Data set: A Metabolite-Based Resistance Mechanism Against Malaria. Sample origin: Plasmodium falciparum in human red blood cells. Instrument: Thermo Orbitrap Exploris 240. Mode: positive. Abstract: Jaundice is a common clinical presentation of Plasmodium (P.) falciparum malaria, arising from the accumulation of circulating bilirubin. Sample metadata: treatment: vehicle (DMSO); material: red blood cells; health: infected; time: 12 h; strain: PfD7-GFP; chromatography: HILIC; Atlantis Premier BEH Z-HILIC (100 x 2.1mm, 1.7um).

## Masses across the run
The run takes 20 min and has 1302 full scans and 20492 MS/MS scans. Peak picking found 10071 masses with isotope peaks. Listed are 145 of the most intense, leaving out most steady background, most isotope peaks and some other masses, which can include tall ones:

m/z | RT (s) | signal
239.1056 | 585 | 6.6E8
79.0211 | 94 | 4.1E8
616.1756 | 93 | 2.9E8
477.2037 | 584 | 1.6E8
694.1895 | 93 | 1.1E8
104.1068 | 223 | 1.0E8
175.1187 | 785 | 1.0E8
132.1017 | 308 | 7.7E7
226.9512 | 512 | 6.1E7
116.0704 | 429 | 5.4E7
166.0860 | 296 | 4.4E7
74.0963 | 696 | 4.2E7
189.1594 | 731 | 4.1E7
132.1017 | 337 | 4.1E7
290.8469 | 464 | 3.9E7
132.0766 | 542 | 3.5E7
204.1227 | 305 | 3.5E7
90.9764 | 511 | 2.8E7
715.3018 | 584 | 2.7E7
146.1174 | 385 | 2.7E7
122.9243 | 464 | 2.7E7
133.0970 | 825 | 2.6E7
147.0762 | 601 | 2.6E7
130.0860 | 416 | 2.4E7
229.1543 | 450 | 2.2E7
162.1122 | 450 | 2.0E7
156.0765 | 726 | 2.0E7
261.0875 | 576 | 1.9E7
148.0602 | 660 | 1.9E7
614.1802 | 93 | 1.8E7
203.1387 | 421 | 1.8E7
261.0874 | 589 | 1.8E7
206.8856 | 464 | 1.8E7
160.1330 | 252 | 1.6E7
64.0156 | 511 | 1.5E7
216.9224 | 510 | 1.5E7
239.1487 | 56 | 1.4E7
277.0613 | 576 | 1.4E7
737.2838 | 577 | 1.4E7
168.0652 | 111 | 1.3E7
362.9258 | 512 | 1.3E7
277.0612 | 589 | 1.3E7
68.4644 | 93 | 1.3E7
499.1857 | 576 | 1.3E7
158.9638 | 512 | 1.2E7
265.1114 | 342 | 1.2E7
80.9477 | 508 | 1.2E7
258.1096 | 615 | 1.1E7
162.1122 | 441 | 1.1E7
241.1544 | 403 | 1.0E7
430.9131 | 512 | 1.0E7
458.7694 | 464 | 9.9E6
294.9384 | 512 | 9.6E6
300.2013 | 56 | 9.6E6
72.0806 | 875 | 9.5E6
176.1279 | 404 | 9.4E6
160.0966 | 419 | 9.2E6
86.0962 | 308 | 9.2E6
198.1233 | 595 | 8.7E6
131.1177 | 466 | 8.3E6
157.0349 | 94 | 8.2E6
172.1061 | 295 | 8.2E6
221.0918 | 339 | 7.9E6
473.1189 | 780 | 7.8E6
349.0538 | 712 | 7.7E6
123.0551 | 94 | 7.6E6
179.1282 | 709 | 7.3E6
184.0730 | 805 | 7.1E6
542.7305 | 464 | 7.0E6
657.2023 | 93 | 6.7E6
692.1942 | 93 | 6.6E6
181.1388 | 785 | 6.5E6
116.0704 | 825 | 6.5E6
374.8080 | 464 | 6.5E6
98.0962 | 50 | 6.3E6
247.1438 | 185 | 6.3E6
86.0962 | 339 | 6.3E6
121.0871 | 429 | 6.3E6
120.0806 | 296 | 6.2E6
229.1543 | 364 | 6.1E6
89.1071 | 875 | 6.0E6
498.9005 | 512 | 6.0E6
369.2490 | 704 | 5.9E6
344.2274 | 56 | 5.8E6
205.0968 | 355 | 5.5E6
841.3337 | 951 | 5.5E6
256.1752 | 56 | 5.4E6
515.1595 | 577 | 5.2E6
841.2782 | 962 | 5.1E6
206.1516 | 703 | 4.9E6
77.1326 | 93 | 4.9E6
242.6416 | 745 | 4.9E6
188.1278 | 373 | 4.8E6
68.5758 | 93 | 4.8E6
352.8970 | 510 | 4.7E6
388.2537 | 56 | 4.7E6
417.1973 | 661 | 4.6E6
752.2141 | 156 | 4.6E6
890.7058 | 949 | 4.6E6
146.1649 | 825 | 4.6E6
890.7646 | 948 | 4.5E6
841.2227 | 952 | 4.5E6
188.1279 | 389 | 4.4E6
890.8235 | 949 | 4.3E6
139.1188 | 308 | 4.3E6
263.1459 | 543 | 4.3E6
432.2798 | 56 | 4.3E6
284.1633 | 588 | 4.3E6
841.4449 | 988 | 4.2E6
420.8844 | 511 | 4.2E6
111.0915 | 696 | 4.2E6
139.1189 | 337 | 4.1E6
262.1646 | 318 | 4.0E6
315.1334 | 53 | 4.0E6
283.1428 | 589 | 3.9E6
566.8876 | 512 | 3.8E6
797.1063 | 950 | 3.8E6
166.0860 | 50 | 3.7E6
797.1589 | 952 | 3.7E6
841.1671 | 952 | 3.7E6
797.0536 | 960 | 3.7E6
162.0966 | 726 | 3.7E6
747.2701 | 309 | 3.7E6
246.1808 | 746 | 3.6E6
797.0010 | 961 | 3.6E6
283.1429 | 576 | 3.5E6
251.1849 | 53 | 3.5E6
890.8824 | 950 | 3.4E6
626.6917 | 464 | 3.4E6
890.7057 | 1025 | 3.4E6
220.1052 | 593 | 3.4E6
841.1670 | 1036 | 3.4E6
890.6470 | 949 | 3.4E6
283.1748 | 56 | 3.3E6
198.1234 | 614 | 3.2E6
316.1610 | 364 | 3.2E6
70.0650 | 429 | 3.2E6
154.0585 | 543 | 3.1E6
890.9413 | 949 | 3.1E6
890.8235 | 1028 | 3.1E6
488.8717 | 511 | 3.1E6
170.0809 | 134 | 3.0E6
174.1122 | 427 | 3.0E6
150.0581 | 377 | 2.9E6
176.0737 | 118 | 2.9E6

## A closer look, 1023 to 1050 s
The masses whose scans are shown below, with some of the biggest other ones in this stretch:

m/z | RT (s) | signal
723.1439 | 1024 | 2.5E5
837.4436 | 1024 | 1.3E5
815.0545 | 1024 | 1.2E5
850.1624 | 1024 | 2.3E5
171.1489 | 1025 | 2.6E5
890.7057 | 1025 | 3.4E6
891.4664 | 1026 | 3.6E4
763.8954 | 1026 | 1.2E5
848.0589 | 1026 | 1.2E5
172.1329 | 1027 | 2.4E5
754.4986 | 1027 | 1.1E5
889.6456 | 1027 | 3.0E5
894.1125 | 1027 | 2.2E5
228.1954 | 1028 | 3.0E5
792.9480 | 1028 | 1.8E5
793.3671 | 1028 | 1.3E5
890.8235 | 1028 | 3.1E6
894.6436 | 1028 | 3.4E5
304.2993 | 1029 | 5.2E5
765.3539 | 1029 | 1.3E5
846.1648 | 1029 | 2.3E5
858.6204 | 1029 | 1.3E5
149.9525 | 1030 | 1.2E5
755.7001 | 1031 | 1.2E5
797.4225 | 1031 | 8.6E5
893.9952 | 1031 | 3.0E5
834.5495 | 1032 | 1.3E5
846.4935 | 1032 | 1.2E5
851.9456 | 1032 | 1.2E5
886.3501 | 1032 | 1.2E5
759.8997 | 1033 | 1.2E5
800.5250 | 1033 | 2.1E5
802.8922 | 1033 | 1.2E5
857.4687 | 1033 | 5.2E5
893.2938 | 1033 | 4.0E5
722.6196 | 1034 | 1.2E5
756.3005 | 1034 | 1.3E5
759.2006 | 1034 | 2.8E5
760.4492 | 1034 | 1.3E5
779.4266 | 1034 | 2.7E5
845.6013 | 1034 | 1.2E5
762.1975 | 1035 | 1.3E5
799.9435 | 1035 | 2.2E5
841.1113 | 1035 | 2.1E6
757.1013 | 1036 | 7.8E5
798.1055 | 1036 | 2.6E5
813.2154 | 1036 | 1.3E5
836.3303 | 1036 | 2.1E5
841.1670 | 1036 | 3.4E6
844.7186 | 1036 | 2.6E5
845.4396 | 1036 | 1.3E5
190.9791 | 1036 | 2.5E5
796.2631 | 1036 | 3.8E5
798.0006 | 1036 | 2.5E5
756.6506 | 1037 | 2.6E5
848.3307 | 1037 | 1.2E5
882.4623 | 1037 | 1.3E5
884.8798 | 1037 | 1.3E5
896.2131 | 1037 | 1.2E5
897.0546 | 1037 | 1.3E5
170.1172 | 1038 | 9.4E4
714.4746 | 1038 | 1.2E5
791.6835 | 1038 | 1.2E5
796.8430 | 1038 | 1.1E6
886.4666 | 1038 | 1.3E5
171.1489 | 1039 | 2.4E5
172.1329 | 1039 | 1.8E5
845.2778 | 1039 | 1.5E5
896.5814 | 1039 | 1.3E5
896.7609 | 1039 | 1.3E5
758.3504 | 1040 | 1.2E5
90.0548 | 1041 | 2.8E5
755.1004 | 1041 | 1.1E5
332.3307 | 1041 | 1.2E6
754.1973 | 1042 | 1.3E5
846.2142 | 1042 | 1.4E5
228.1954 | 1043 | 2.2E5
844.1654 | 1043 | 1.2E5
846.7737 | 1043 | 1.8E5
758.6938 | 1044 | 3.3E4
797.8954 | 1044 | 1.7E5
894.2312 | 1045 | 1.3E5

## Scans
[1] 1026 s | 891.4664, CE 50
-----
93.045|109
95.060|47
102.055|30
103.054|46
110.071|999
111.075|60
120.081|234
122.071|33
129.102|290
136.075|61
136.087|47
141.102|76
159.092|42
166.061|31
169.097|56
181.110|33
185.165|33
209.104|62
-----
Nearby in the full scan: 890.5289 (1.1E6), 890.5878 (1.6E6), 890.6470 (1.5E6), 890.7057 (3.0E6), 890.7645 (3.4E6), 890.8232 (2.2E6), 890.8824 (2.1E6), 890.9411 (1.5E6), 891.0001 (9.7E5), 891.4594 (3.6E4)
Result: Small ions: 169.097 C8H13N2O2+, 141.102 C7H13N2O+, 136.075 C8H10NO+, 129.102 C6H13N2O+, 120.081 C8H10N+, 110.071 C5H8N3+, 93.045 C5H5N2+. Formula: undetermined. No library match. The spectrum may be mixed.

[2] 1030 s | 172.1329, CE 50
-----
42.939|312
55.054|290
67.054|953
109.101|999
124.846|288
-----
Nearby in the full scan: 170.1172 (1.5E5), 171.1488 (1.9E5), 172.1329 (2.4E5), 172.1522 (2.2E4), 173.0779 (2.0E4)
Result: Composition C9H18NO2+; not identified further. Estimated probability 1.00.
Fragment ions:
  55.054 C4H7+ loss of C5H11NO2
  67.054 C5H7+ loss of C4H11NO2
  109.101 C8H13+ loss of CH5NO2

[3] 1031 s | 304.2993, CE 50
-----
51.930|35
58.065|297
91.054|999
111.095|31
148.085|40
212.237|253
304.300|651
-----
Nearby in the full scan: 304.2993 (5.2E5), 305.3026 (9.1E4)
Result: Benzododecinium, CCCCCCCCCCCC[N+](C)(C)Cc1ccccc1 or a close isomer (C21H38N, [M]+). Estimated probability 0.97. Class: Benzene and substituted derivatives.
Fragment ions:
  58.065 C3H8N+
  91.054 C7H7+
  212.237 C14H30N+ loss of C7H8
  304.300 C21H38N+ (precursor)

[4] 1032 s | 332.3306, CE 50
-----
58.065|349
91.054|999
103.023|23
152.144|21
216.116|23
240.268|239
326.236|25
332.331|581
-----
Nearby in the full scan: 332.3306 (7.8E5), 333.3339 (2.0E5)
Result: Composition C23H42N+; not identified further. Estimated probability 1.00.
Fragment ions:
  58.065 C3H8N+
  91.054 C7H7+
  240.268 C16H34N+ loss of C7H8
  332.331 C23H42N+ (precursor)

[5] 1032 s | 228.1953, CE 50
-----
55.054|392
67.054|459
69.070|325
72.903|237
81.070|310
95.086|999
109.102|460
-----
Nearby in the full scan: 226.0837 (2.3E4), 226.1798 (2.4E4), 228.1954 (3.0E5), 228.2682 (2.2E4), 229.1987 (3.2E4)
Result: Composition C13H26NO2+; not identified further. Estimated probability 1.00.
Fragment ions:
  55.054 C4H7+ loss of C9H19NO2
  67.054 C5H7+ loss of C8H19NO2
  69.070 C5H9+ loss of C8H17NO2
  81.070 C6H9+ loss of C7H17NO2
  95.086 C7H11+ loss of C6H15NO2
  109.102 C8H13+ loss of C5H13NO2

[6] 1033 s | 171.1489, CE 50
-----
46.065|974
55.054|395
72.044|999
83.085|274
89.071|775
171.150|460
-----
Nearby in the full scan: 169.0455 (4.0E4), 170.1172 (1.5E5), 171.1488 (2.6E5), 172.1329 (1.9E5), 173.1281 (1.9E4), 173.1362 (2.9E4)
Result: 3-Cyclohexyl-1,1-dimethylurea, CN(C)C(=O)NC1CCCCC1; C9H18N2O, [M+H]+. No standard was run. Estimated probability 0.92. Class: Organic carbonic acids and derivatives.
Fragment ions:
  46.065 C2H8N+ loss of C7H11NO
  55.054 C4H7+ loss of C5H12N2O
  72.044 C3H6NO+ loss of C6H13N
  83.085 C6H11+ loss of C3H8N2O
  89.071 C3H9N2O+ loss of C6H10
  171.150 C9H19N2O+ (precursor)
Ranked candidates for C9H18N2O [M+H]+:
  3-Cyclohexyl-1,1-dimethylurea, CN(C)C(=O)NC1CCCCC1, p=0.92
  none of these, p=0.08

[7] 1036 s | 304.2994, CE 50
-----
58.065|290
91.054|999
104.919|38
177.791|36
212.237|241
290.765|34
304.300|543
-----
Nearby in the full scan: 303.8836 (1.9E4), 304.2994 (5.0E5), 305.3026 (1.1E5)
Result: Composition C21H38N+; not identified further. Estimated probability 1.00. Class: Benzene and substituted derivatives.
Fragment ions:
  58.065 C3H8N+
  91.054 C7H7+
  212.237 C14H30N+ loss of C7H8
  304.300 C21H38N+ (precursor)

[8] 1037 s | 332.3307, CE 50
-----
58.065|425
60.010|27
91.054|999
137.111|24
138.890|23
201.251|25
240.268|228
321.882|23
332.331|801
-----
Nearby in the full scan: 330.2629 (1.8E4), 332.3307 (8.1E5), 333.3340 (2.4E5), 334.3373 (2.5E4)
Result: Composition C23H42N+; not identified further. Estimated probability 1.00. Class: Benzene and substituted derivatives.
Fragment ions:
  58.065 C3H8N+
  91.054 C7H7+
  240.268 C16H34N+ loss of C7H8
  332.331 C23H42N+ (precursor)

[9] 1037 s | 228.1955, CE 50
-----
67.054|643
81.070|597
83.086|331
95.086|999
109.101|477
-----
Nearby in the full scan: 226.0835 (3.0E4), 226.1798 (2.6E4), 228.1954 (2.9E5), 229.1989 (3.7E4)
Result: Composition C13H26NO2+; not identified further. Estimated probability 1.00.
Fragment ions:
  67.054 C5H7+ loss of C8H19NO2
  81.070 C6H9+ loss of C7H17NO2
  83.086 C6H11+ loss of C7H15NO2
  95.086 C7H11+ loss of C6H15NO2
  109.101 C8H13+ loss of C5H13NO2

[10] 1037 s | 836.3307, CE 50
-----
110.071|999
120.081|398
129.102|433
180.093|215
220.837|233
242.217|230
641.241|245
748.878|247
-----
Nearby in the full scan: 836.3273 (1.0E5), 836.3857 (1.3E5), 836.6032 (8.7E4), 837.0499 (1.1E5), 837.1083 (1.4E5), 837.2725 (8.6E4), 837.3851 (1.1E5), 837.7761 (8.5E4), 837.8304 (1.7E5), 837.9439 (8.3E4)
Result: Small ions: 129.102 C6H13N2O+, 120.081 C8H10N+, 110.071 C5H8N3+. Formula: undetermined. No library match. The spectrum may be mixed.

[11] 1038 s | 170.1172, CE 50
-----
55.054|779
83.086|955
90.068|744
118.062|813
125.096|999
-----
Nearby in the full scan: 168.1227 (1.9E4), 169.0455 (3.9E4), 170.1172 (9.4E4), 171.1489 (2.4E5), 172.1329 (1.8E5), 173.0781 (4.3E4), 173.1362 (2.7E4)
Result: Composition C9H16NO2+; not identified further. Estimated probability 0.99.
Fragment ions:
  55.054 C4H7+ loss of C5H9NO2
  83.086 C6H11+ loss of C3H5NO2
  125.096 C8H13O+ loss of CH3NO

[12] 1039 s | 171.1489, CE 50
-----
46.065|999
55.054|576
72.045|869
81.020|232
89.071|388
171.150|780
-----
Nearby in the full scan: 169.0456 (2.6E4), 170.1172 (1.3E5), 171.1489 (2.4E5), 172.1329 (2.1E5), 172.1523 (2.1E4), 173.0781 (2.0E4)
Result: Ion C9H19N2O+, likely [M+H]+ of C9H18N2O; structure open. Estimated probability 0.99.
Fragment ions:
  46.065 C2H8N+ loss of C7H11NO
  55.054 C4H7+ loss of C5H12N2O
  72.045 C3H6NO+ loss of C6H13N
  89.071 C3H9N2O+ loss of C6H10
  171.150 C9H19N2O+ (precursor)
Ranked candidates for C9H18N2O [M+H]+:
  3-Cyclohexyl-1,1-dimethylurea, CN(C)C(=O)NC1CCCCC1, p=0.31
  none of these, p=0.69

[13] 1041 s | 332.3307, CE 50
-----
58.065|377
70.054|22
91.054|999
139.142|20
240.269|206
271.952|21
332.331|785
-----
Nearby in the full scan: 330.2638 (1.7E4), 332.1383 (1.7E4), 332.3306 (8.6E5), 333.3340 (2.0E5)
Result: Composition C23H42N+; not identified further. Estimated probability 1.00. Class: Benzene and substituted derivatives.
Fragment ions:
  58.065 C3H8N+
  91.054 C7H7+
  240.269 C16H34N+ loss of C7H8
  332.331 C23H42N+ (precursor)

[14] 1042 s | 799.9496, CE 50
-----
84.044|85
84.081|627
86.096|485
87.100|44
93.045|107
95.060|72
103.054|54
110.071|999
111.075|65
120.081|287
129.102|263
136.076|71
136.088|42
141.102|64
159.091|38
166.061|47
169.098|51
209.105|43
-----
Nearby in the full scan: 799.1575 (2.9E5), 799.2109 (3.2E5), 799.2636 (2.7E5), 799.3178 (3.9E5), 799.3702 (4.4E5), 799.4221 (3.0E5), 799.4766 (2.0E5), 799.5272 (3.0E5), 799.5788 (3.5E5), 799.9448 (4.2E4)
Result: Small ions: 169.098 C8H13N2O2+, 141.102 C7H13N2O+, 136.076 C8H10NO+, 129.102 C6H13N2O+, 120.081 C8H10N+, 110.071 C5H8N3+, 103.054 C8H7+, 95.060 C5H7N2+, 93.045 C5H5N2+, 86.096 C5H12N+, 84.081 C5H10N+, 84.044 C4H6NO+. Formula: undetermined. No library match. The spectrum may be mixed.

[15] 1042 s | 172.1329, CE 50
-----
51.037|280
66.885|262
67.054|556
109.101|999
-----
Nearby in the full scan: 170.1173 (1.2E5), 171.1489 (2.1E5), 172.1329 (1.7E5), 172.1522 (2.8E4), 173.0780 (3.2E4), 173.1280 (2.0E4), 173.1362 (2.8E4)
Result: Composition C9H18NO2+; not identified further. Estimated probability 0.99.
Fragment ions:
  67.054 C5H7+ loss of C4H11NO2
  109.101 C8H13+ loss of CH5NO2

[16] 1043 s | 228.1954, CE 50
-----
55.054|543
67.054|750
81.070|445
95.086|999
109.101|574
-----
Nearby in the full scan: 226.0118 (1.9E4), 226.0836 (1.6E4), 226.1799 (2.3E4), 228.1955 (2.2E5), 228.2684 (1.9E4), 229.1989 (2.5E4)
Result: Composition C13H26NO2+; not identified further. Estimated probability 0.99.
Fragment ions:
  55.054 C4H7+ loss of C9H19NO2
  67.054 C5H7+ loss of C8H19NO2
  81.070 C6H9+ loss of C7H17NO2
  95.086 C7H11+ loss of C6H15NO2
  109.101 C8H13+ loss of C5H13NO2

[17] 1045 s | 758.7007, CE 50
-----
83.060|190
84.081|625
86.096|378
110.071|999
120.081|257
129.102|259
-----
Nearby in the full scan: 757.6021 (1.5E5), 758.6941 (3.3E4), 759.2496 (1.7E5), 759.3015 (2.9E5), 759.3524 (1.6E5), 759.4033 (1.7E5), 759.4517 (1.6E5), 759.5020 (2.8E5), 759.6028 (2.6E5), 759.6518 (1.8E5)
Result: Small ions: 129.102 C6H13N2O+, 120.081 C8H10N+, 110.071 C5H8N3+, 86.096 C5H12N+, 84.081 C5H10N+, 83.060 C4H7N2+. Formula: undetermined. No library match. The spectrum may be mixed.

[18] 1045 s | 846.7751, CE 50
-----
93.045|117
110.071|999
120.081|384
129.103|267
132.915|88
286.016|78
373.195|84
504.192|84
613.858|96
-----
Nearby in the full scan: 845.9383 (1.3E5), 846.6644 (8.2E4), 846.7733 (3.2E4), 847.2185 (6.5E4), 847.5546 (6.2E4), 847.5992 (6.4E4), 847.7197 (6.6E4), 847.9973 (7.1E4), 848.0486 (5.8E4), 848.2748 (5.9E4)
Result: Small ions: 129.103 C6H13N2O+, 120.081 C8H10N+, 110.071 C5H8N3+, 93.045 C5H5N2+. Formula: undetermined. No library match. The spectrum may be mixed.

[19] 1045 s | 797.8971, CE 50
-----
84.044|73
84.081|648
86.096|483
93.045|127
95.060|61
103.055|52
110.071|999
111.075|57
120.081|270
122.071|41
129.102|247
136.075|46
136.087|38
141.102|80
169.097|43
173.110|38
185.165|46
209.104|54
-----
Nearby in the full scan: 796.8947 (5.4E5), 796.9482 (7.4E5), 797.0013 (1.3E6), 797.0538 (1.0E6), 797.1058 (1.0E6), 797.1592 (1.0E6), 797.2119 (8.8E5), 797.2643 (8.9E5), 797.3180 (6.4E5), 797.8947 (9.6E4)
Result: Small ions: 141.102 C7H13N2O+, 129.102 C6H13N2O+, 120.081 C8H10N+, 110.071 C5H8N3+, 103.055 C8H7+, 95.060 C5H7N2+, 93.045 C5H5N2+, 86.096 C5H12N+, 84.081 C5H10N+, 84.044 C4H6NO+. Formula: undetermined. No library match. The spectrum may be mixed.

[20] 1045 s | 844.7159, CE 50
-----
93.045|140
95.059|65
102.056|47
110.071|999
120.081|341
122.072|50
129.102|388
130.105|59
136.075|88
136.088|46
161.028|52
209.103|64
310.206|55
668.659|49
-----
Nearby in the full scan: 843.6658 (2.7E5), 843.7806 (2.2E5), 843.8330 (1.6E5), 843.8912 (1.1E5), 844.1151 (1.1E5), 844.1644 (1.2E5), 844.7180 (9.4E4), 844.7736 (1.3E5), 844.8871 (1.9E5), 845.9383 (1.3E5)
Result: Small ions: 136.075 C8H10NO+, 129.102 C6H13N2O+, 120.081 C8H10N+, 110.071 C5H8N3+, 93.045 C5H5N2+. Formula: undetermined. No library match. The spectrum may be mixed.

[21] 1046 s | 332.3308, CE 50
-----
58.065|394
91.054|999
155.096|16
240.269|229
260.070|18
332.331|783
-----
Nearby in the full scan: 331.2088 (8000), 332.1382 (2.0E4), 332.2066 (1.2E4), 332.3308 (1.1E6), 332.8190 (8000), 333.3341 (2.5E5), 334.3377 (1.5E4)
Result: Composition C23H42N+; not identified further. Estimated probability 1.00.
Fragment ions:
  58.065 C3H8N+
  91.054 C7H7+
  240.269 C16H34N+ loss of C7H8
  332.331 C23H42N+ (precursor)

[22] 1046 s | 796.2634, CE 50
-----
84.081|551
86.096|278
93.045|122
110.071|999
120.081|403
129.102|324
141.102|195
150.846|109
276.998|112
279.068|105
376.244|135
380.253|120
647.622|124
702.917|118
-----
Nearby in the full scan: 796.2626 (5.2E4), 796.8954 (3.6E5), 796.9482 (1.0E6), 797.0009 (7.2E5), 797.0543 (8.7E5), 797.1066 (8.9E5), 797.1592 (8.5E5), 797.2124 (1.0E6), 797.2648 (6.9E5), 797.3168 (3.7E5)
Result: Small ions: 141.102 C7H13N2O+, 129.102 C6H13N2O+, 120.081 C8H10N+, 110.071 C5H8N3+, 93.045 C5H5N2+, 86.096 C5H12N+, 84.081 C5H10N+. Formula: undetermined. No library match. The spectrum may be mixed.

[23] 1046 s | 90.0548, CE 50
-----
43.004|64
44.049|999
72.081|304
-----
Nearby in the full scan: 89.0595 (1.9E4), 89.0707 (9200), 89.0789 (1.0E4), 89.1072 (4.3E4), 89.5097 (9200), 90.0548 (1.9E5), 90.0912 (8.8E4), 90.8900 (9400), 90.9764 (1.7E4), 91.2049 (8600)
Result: Ion C3H8NO2+, likely [M+H]+ of C3H7NO2; structure open. Estimated probability 0.83.
Fragment ions:
  44.049 C2H6N+ loss of CH2O2

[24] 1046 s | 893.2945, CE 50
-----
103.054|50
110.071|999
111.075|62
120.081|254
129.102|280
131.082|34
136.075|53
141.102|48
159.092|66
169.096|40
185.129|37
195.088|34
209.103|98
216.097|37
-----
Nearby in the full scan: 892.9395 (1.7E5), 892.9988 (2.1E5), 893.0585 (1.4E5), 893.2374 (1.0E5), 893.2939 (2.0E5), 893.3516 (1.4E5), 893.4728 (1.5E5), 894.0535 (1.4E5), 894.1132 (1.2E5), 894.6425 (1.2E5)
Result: Small ions: 129.102 C6H13N2O+, 120.081 C8H10N+, 110.071 C5H8N3+. Formula: undetermined. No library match. The spectrum may be mixed.

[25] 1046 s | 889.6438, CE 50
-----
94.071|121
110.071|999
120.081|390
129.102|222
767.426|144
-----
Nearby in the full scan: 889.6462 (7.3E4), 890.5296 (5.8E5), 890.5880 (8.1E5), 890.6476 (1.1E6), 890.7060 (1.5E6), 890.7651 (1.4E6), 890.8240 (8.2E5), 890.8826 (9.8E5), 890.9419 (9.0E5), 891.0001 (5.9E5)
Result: Small ions: 129.102 C6H13N2O+, 120.081 C8H10N+, 110.071 C5H8N3+. Formula: undetermined. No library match. The spectrum may be mixed.

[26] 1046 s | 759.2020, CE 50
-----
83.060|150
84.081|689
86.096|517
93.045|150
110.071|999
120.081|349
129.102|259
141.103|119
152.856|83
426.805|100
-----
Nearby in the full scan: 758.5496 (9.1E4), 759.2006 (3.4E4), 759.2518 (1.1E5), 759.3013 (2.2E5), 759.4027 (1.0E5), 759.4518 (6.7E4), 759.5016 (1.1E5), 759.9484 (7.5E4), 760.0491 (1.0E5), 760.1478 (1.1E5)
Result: Small ions: 129.102 C6H13N2O+, 120.081 C8H10N+, 110.071 C5H8N3+, 93.045 C5H5N2+, 86.096 C5H12N+, 84.081 C5H10N+, 83.060 C4H7N2+. Formula: undetermined. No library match. The spectrum may be mixed.

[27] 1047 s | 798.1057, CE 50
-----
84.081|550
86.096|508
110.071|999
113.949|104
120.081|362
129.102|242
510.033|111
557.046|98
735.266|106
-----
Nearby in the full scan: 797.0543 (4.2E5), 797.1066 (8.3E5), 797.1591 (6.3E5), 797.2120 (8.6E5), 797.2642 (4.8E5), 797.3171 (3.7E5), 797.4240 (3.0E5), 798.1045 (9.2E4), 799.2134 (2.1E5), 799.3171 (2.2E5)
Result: Small ions: 129.102 C6H13N2O+, 110.071 C5H8N3+, 86.096 C5H12N+, 84.081 C5H10N+. Formula: undetermined. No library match. The spectrum may be mixed.

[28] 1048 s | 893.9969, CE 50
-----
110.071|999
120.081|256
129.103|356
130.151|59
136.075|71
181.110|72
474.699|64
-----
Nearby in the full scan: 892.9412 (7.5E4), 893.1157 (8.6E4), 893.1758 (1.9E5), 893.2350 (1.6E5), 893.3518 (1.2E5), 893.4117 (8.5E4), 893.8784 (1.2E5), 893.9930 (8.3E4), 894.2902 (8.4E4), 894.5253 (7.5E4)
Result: Small ions: 120.081 C8H10N+, 110.071 C5H8N3+. Formula: undetermined. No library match. The spectrum may be mixed.

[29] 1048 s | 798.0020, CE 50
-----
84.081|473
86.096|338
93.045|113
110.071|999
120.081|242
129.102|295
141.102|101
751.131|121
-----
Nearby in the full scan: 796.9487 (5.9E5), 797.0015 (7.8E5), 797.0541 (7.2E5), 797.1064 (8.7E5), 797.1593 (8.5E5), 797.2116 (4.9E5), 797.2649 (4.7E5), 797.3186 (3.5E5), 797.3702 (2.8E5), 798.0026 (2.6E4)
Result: Small ions: 141.102 C7H13N2O+, 129.102 C6H13N2O+, 120.081 C8H10N+, 110.071 C5H8N3+, 93.045 C5H5N2+, 86.096 C5H12N+, 84.081 C5H10N+. Formula: undetermined. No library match. The spectrum may be mixed.

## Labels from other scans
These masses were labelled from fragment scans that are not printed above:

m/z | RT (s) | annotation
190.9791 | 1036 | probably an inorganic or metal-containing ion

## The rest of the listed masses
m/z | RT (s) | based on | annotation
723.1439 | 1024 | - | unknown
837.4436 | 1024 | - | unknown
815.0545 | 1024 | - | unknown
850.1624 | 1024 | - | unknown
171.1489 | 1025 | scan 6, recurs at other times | 3-Cyclohexyl-1,1-dimethylurea, C9H18N2O [M+H]+ (perhaps background, or a peak's tail)
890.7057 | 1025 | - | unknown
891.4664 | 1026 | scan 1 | unknown
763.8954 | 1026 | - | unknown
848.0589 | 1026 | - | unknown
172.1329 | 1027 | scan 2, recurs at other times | C9H18NO2+ (perhaps background, or a peak's tail)
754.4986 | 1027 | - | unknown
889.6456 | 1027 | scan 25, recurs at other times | unknown (perhaps background, or a peak's tail)
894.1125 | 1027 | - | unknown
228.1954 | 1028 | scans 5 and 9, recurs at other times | C13H26NO2+ (perhaps background, or a peak's tail)
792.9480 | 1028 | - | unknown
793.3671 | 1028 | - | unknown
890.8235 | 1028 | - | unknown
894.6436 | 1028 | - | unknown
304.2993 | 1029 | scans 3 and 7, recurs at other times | Benzododecinium or an isomer, C21H38N [M]+, usually a lab contaminant (perhaps background, or a peak's tail)
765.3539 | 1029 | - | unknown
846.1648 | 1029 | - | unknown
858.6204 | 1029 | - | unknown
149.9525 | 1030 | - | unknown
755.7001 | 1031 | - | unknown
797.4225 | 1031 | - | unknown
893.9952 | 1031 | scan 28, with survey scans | probably an isotope peak of 891.9979
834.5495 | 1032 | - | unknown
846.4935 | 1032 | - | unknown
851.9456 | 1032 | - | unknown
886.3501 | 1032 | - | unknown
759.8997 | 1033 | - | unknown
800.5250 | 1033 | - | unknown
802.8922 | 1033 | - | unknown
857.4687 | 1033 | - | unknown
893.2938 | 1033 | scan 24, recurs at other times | unknown (perhaps background, or a peak's tail)
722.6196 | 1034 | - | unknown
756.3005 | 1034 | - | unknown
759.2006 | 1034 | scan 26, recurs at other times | unknown (perhaps background, or a peak's tail)
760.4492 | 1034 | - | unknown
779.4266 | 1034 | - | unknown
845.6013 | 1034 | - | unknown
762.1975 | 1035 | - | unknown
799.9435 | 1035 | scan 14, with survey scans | probably an isotope peak of 796.9483
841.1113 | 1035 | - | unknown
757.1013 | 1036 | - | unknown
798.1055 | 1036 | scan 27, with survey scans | probably an isotope peak of 796.1054
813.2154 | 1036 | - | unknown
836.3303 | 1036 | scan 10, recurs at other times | unknown (perhaps background, or a peak's tail)
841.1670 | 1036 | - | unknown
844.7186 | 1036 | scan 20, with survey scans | probably an isotope peak of 844.3852
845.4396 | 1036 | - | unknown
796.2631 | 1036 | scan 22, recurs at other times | unknown (perhaps background, or a peak's tail)
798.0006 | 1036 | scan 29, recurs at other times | unknown (perhaps background, or a peak's tail)
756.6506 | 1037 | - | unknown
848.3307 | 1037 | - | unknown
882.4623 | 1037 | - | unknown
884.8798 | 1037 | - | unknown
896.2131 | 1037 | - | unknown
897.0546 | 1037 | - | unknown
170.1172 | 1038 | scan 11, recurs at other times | C9H16NO2+ (perhaps background, or a peak's tail)
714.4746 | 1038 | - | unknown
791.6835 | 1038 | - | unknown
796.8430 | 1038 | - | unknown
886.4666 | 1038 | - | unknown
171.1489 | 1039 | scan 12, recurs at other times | probably C9H18N2O [M+H]+ (perhaps background, or a peak's tail)
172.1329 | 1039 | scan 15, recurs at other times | C9H18NO2+ (perhaps background, or a peak's tail)
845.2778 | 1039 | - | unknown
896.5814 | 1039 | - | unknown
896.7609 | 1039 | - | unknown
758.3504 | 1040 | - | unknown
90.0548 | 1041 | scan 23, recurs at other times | probably C3H7NO2 [M+H]+ (perhaps background, or a peak's tail)
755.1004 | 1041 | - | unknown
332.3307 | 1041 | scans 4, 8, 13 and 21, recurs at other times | C23H42N+ (perhaps background, or a peak's tail)
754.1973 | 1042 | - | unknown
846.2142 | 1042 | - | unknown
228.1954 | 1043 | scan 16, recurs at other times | C13H26NO2+ (perhaps background, or a peak's tail)
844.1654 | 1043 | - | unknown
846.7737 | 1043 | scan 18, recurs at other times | unknown (perhaps background, or a peak's tail)
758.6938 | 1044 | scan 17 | unknown
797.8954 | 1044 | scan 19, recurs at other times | unknown (perhaps background, or a peak's tail)
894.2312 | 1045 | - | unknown